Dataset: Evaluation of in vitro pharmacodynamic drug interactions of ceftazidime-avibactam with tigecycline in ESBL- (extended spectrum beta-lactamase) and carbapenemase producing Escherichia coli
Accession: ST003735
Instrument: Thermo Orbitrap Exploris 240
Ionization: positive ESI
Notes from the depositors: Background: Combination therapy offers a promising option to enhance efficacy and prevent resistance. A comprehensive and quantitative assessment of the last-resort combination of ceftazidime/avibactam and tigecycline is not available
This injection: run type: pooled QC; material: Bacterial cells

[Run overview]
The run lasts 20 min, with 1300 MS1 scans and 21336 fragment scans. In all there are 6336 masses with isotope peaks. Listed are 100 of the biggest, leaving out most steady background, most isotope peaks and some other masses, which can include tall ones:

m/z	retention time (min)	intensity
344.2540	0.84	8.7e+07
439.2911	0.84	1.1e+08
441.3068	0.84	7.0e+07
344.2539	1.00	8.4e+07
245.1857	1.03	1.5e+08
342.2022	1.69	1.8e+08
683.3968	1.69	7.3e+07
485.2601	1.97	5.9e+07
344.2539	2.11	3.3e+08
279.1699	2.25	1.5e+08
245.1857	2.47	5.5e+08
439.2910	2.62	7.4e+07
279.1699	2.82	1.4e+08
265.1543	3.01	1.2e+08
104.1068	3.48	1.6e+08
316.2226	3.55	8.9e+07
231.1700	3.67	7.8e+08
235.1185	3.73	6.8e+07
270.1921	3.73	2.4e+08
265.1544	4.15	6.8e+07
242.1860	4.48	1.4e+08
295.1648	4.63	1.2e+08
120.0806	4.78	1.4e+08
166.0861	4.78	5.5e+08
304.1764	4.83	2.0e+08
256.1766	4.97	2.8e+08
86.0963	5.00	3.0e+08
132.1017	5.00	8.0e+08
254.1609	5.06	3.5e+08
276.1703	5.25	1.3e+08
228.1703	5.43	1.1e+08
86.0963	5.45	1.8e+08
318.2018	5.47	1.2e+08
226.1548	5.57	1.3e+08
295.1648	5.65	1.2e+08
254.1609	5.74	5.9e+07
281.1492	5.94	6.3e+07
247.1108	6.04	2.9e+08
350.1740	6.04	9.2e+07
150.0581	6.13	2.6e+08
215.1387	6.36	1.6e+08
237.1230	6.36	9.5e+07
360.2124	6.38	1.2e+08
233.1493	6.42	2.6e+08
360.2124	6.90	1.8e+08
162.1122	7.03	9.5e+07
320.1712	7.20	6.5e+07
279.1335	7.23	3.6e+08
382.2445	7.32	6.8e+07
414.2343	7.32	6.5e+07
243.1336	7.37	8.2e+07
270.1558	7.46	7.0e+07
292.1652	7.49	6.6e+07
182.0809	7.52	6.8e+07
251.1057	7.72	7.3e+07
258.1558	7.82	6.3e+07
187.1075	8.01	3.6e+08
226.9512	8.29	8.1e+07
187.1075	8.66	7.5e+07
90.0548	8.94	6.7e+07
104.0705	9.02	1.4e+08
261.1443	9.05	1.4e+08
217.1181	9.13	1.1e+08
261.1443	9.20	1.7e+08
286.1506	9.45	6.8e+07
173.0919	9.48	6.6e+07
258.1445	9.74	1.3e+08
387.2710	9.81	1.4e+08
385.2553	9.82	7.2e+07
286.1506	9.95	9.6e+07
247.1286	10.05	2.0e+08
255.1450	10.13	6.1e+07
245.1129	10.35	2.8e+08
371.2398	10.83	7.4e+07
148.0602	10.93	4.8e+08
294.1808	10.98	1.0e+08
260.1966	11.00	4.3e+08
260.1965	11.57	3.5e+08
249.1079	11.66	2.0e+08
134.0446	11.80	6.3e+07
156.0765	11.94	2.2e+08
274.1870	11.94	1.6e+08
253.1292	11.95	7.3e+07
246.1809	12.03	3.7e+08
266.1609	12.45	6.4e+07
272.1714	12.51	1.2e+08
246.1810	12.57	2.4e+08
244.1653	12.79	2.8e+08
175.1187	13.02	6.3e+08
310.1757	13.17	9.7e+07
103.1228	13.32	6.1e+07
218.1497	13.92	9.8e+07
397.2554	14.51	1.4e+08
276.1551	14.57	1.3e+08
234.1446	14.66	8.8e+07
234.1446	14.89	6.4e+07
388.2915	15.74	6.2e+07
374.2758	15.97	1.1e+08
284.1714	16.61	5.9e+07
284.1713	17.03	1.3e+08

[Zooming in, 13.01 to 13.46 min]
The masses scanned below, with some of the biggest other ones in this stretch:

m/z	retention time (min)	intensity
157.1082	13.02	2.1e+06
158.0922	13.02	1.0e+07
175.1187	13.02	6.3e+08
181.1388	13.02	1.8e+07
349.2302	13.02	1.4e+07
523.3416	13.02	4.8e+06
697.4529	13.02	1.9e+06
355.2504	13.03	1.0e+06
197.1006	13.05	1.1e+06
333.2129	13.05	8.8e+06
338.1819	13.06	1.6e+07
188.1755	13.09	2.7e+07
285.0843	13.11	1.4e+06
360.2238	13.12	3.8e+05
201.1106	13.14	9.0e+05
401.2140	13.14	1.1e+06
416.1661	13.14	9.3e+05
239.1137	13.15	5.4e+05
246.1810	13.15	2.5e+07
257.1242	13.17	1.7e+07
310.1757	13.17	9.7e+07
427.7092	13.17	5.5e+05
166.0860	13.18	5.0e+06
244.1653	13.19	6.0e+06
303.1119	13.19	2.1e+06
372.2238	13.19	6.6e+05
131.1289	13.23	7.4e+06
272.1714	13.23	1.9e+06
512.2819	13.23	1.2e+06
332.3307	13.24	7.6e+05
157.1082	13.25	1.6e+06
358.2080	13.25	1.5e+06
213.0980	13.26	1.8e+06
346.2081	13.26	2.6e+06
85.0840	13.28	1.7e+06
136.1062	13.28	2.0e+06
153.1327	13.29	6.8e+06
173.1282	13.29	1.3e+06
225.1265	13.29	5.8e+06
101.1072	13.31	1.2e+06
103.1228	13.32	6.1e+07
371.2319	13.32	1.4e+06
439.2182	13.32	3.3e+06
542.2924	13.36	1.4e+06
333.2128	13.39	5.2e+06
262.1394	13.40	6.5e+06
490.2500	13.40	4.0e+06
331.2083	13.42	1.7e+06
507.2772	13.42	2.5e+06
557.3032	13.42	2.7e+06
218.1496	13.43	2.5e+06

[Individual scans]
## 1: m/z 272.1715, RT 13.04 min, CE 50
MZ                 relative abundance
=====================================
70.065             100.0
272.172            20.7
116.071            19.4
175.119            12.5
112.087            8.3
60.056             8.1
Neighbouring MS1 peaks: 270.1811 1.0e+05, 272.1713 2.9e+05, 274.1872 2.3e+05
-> C11H22N5O3+; most likely C11H21N5O3 as [M+H]+. No structure assigned.
Chance of each structure for C11H21N5O3 [M+H]+:
NC(N)=NCCCC(N)C(=O)N1CCCC1C(=O)O 0.40
Prolylarginine, N=C(N)NCCCC(NC(=O)C1CCCN1)C(=O)O 0.07
not listed 0.53

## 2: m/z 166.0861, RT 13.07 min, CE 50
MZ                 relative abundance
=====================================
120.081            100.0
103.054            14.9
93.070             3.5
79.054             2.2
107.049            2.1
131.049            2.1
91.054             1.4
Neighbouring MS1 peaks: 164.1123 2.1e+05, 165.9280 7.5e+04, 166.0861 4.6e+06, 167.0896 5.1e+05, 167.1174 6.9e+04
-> Fragment formulas: 120.081 C8H10N+, 103.054 C8H7+. Level 2: Phenylalanine | C9H11NO2 | [M+H]+ | NC(Cc1ccccc1)C(=O)O

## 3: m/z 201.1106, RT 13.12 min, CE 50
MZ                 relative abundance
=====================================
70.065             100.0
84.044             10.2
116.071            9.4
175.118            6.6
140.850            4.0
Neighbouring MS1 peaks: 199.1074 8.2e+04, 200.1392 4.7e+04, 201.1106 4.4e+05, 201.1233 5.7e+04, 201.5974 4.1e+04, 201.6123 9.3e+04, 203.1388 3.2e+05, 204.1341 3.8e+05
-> By mass alone: 70.065 C4H8N+.

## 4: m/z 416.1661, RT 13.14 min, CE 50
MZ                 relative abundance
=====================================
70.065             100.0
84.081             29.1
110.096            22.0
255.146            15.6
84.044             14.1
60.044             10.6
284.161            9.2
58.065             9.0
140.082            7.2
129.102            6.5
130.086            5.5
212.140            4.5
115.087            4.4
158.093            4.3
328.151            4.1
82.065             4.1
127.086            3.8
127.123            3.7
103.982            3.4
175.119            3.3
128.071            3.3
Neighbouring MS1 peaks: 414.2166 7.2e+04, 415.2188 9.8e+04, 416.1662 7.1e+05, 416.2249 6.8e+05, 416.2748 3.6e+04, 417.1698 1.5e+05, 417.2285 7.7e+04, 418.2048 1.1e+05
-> By mass alone: 110.096 C7H12N+, 84.081 C5H10N+, 84.044 C4H6NO+, 70.065 C4H8N+, 60.044 C2H6NO+. Ranked ion formulas (unconfirmed): C17H26N3O9+ 0.66. Top candidate: [M+H]+ of C17H25N3O9. The spectrum may be mixed.

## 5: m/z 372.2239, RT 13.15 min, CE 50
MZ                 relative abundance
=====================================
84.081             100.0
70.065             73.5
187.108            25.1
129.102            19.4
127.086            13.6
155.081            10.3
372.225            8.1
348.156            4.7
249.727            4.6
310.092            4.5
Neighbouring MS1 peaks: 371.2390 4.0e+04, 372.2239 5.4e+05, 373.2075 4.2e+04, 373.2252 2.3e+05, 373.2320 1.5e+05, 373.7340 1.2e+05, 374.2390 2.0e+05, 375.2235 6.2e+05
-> By mass alone: 155.081 C7H11N2O2+, 129.102 C6H13N2O+, 127.086 C6H11N2O+, 84.081 C5H10N+, 70.065 C4H8N+.

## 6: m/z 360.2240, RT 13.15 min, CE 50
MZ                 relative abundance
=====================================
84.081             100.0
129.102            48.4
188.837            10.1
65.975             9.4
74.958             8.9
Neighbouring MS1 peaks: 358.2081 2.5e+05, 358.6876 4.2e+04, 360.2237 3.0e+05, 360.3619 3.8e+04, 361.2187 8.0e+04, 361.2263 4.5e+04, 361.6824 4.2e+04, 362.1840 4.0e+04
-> C15H30N5O5+; most likely C15H29N5O5 as [M+H]+. No structure assigned. This scan alone may not settle the call.

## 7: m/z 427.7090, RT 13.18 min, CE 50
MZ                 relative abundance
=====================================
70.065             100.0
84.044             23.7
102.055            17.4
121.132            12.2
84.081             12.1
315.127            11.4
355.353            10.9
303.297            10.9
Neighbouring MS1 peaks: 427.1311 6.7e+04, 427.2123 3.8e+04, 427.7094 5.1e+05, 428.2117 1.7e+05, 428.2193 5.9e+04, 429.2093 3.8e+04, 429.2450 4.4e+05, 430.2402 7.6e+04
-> By mass alone: 102.055 C4H8NO2+, 84.081 C5H10N+, 84.044 C4H6NO+, 70.065 C4H8N+.

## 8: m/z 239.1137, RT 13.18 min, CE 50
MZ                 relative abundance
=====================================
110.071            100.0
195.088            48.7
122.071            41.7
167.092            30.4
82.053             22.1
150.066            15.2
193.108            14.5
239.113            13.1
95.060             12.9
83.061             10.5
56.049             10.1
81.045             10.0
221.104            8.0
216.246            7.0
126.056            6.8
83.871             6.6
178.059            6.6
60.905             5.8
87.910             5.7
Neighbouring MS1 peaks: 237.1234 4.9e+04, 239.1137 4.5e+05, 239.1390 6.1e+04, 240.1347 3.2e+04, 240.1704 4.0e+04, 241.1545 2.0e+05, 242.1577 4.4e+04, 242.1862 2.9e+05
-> Mass differences fit CH2O2 to 193.108, C5H7NO3 to 110.071. C10H15N4O3+; most likely C10H14N4O3 as [M+H]+. No structure assigned.
Chance of each structure:
CC(O)C1NC(=O)C(Cc2cnc[nH]2)NC1=O as [M+H]+ (in silico) 0.13
Thr-His, CC(O)C(N)C(=O)NC(Cc1cnc[nH]1)C(=O)O as [M+H-H2O]+ 0.10
not listed 0.77

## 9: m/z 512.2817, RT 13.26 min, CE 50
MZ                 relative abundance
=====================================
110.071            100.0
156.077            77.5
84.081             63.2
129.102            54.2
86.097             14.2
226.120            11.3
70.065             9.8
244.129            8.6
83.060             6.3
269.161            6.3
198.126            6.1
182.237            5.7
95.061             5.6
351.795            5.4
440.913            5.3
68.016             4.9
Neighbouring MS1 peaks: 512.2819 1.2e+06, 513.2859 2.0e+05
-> C22H38N7O7+; most likely C22H37N7O7 as [M+H]+. No structure assigned.

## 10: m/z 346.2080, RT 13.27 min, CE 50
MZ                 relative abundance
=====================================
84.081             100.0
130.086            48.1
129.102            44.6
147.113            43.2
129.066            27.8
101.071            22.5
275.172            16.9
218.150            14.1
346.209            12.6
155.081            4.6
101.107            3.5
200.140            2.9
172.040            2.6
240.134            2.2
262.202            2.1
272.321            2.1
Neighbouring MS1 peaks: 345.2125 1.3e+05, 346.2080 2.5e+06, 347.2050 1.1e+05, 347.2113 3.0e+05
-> C14H28N5O5+; most likely C14H27N5O5 as [M+H]+. No structure assigned.
Chance of each structure for C14H27N5O5 [M+H]+:
CC(N)C(=O)NCC(=O)NC(C)C(=O)NC(CCCCN)C(=O)O (in silico) 0.18
not listed 0.82

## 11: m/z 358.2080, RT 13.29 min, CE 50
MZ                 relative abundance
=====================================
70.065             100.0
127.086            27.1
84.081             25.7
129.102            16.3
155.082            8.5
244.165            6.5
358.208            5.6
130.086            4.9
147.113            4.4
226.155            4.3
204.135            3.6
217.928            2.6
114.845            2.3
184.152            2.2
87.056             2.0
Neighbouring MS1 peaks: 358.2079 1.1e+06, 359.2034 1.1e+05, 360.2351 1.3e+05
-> Peaks explained: 129.102 C6H13N2O+, 127.086 C6H11N2O+, 84.081 C5H10N+, 70.065 C4H8N+. C15H28N5O5+; most likely C15H27N5O5 as [M+H]+. No structure assigned.

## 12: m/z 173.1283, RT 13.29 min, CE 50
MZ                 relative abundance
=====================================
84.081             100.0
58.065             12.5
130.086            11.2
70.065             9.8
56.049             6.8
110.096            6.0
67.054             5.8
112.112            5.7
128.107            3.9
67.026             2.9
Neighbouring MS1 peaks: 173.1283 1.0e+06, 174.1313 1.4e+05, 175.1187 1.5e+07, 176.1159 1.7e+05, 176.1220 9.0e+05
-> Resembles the [M+H]+ spectrum of N-Methyllysine (CNCCCCC(N)C(=O)O, m/z 161.1285); the precursor differs by +C. Ion C8H17N2O2+, neutral C8H16N2O2. The formula is firmer than the structure.

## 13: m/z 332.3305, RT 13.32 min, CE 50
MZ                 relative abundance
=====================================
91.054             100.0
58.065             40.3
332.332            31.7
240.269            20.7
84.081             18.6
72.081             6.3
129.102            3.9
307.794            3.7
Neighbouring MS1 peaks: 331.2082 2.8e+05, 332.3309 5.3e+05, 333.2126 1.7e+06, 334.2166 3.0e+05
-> Composition C23H42N+; not identified further.

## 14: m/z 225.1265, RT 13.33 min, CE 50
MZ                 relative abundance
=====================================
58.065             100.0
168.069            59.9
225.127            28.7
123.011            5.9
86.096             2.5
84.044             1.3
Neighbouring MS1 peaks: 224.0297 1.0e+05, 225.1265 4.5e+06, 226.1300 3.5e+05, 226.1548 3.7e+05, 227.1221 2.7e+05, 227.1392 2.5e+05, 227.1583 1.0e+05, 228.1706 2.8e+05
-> Assigned product ions: 168.069 C5H14NO3S+, 58.065 C3H8N+. Composition C8H21N2O3S+; not identified further.

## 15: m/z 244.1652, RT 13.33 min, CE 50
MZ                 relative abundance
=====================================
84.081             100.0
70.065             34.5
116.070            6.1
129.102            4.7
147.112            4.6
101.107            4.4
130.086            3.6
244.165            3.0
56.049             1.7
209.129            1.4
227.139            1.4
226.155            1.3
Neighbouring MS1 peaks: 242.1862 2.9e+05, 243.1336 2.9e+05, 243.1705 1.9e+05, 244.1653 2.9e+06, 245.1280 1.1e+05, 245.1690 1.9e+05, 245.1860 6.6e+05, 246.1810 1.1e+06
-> Peaks explained: 84.081 C5H10N+, 70.065 C4H8N+. Composition C11H22N3O3+; not identified further.

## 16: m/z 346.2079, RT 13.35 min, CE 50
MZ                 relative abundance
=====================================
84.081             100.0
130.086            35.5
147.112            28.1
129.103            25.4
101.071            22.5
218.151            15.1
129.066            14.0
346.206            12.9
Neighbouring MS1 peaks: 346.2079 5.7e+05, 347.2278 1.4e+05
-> C14H28N5O5+; most likely C14H27N5O5 as [M+H]+. No structure assigned.
Chance of each structure for C14H27N5O5 [M+H]+:
CC(N)C(=O)NCC(=O)NC(C)C(=O)NC(CCCCN)C(=O)O (in silico) 0.18
not listed 0.82

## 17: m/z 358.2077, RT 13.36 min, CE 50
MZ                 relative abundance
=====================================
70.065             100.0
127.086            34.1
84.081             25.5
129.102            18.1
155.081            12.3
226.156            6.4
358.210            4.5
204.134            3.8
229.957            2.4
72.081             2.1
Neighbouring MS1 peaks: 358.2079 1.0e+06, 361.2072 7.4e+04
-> C15H28N5O5+; most likely C15H27N5O5 as [M+H]+. No structure assigned.

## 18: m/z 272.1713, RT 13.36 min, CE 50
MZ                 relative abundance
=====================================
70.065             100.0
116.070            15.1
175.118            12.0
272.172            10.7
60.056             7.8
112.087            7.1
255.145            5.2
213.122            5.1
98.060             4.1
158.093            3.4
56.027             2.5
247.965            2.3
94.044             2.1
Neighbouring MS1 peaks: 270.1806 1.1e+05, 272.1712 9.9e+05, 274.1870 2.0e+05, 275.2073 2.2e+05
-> Fragment formulas: 255.145 C11H19N4O3+, 213.122 C10H17N2O3+, 175.118 C6H15N4O2+, 116.070 C5H10NO2+, 112.087 C5H10N3+, 70.065 C4H8N+. C11H22N5O3+; most likely C11H21N5O3 as [M+H]+. No structure assigned. Class: Carboxylic acids and derivatives.
Chance of each structure for C11H21N5O3 [M+H]+:
NC(N)=NCCCC(N)C(=O)N1CCCC1C(=O)O 0.40
Prolylarginine, N=C(N)NCCCC(NC(=O)C1CCCN1)C(=O)O 0.07
not listed 0.53

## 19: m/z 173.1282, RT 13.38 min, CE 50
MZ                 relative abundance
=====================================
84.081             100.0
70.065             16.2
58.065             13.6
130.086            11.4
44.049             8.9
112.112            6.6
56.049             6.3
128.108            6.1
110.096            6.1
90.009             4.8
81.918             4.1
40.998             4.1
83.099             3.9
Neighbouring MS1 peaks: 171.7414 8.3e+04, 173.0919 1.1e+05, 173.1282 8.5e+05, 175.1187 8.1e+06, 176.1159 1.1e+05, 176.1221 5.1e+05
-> Fragment formulas: 130.086 C6H12NO2+, 84.081 C5H10N+, 70.065 C4H8N+. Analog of N-Methyllysine (CNCCCCC(N)C(=O)O); mass difference +12.0000, +C. Formula C8H16N2O2, [M+H]+. The link is tentative.

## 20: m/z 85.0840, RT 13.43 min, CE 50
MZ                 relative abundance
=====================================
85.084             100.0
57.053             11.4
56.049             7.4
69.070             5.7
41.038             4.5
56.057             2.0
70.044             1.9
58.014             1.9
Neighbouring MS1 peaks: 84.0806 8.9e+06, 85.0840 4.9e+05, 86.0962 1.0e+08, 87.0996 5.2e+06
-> Mass differences fit C2H4 to 57.053. Composition C5H10N+; not identified further. What was isolated is the M+1 isotope of that ion.

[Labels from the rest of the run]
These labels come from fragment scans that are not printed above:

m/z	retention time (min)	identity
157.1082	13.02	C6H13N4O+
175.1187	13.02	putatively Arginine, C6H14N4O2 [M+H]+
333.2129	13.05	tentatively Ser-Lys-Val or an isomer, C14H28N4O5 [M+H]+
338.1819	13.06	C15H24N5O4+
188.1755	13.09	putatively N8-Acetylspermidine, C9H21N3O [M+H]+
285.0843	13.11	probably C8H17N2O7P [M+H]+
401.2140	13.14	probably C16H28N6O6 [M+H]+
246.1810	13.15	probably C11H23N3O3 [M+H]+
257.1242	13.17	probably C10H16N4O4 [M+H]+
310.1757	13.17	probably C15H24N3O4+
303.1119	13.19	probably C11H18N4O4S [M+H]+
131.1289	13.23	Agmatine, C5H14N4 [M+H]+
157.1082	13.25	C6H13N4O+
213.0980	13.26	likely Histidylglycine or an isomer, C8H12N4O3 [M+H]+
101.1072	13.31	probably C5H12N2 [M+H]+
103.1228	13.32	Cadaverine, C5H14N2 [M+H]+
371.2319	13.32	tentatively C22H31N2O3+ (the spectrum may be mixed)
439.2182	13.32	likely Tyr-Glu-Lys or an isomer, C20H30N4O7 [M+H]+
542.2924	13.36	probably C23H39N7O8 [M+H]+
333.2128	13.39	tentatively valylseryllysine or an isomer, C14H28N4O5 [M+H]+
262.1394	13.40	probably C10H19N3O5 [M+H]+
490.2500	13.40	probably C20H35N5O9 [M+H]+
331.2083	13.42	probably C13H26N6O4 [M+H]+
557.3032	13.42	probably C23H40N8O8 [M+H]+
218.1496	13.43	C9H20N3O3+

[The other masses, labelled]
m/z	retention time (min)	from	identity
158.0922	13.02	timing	probably [M+H-NH3]+ of the molecule that gives 175.1187 (putatively Arginine)
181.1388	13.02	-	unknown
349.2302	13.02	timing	probably [2M+H]+ of the molecule that gives 175.1187 (putatively Arginine)
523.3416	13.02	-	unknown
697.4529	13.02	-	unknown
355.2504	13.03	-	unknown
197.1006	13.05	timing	probably [M+Na]+ of the molecule that gives 175.1187 (putatively Arginine)
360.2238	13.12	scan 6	probably C15H29N5O5 [M+H]+
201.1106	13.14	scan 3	unknown
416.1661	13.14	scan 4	unknown
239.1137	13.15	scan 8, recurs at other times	probably C10H14N4O3 [M+H]+ (perhaps background, or a peak's tail)
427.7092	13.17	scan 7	unknown
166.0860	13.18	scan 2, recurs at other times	putatively Phenylalanine, C9H11NO2 [M+H]+ (perhaps background, or a peak's tail)
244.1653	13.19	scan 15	C11H22N3O3+
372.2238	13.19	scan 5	unknown
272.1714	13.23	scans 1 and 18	probably C11H21N5O3 [M+H]+
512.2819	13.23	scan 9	probably C22H37N7O7 [M+H]+
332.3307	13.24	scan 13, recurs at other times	C23H42N+ (perhaps background, or a peak's tail)
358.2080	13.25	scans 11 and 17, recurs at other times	probably C15H27N5O5 [M+H]+ (perhaps background, or a peak's tail)
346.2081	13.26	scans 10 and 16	probably C14H27N5O5 [M+H]+
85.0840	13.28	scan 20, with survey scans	probably an isotope peak of 84.0806
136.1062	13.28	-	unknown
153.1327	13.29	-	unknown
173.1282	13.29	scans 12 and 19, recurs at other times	probably C8H16N2O2 [M+H]+ (perhaps background, or a peak's tail)
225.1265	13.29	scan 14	C8H21N2O3S+
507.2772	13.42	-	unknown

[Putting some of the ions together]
- At 13.02 min, 4 masses probably come from one molecule, putatively Arginine (C6H14N4O2): 175.1187 [M+H]+, 197.1006 [M+Na]+, 349.2302 [2M+H]+ and 158.0922 [M+H-NH3]+.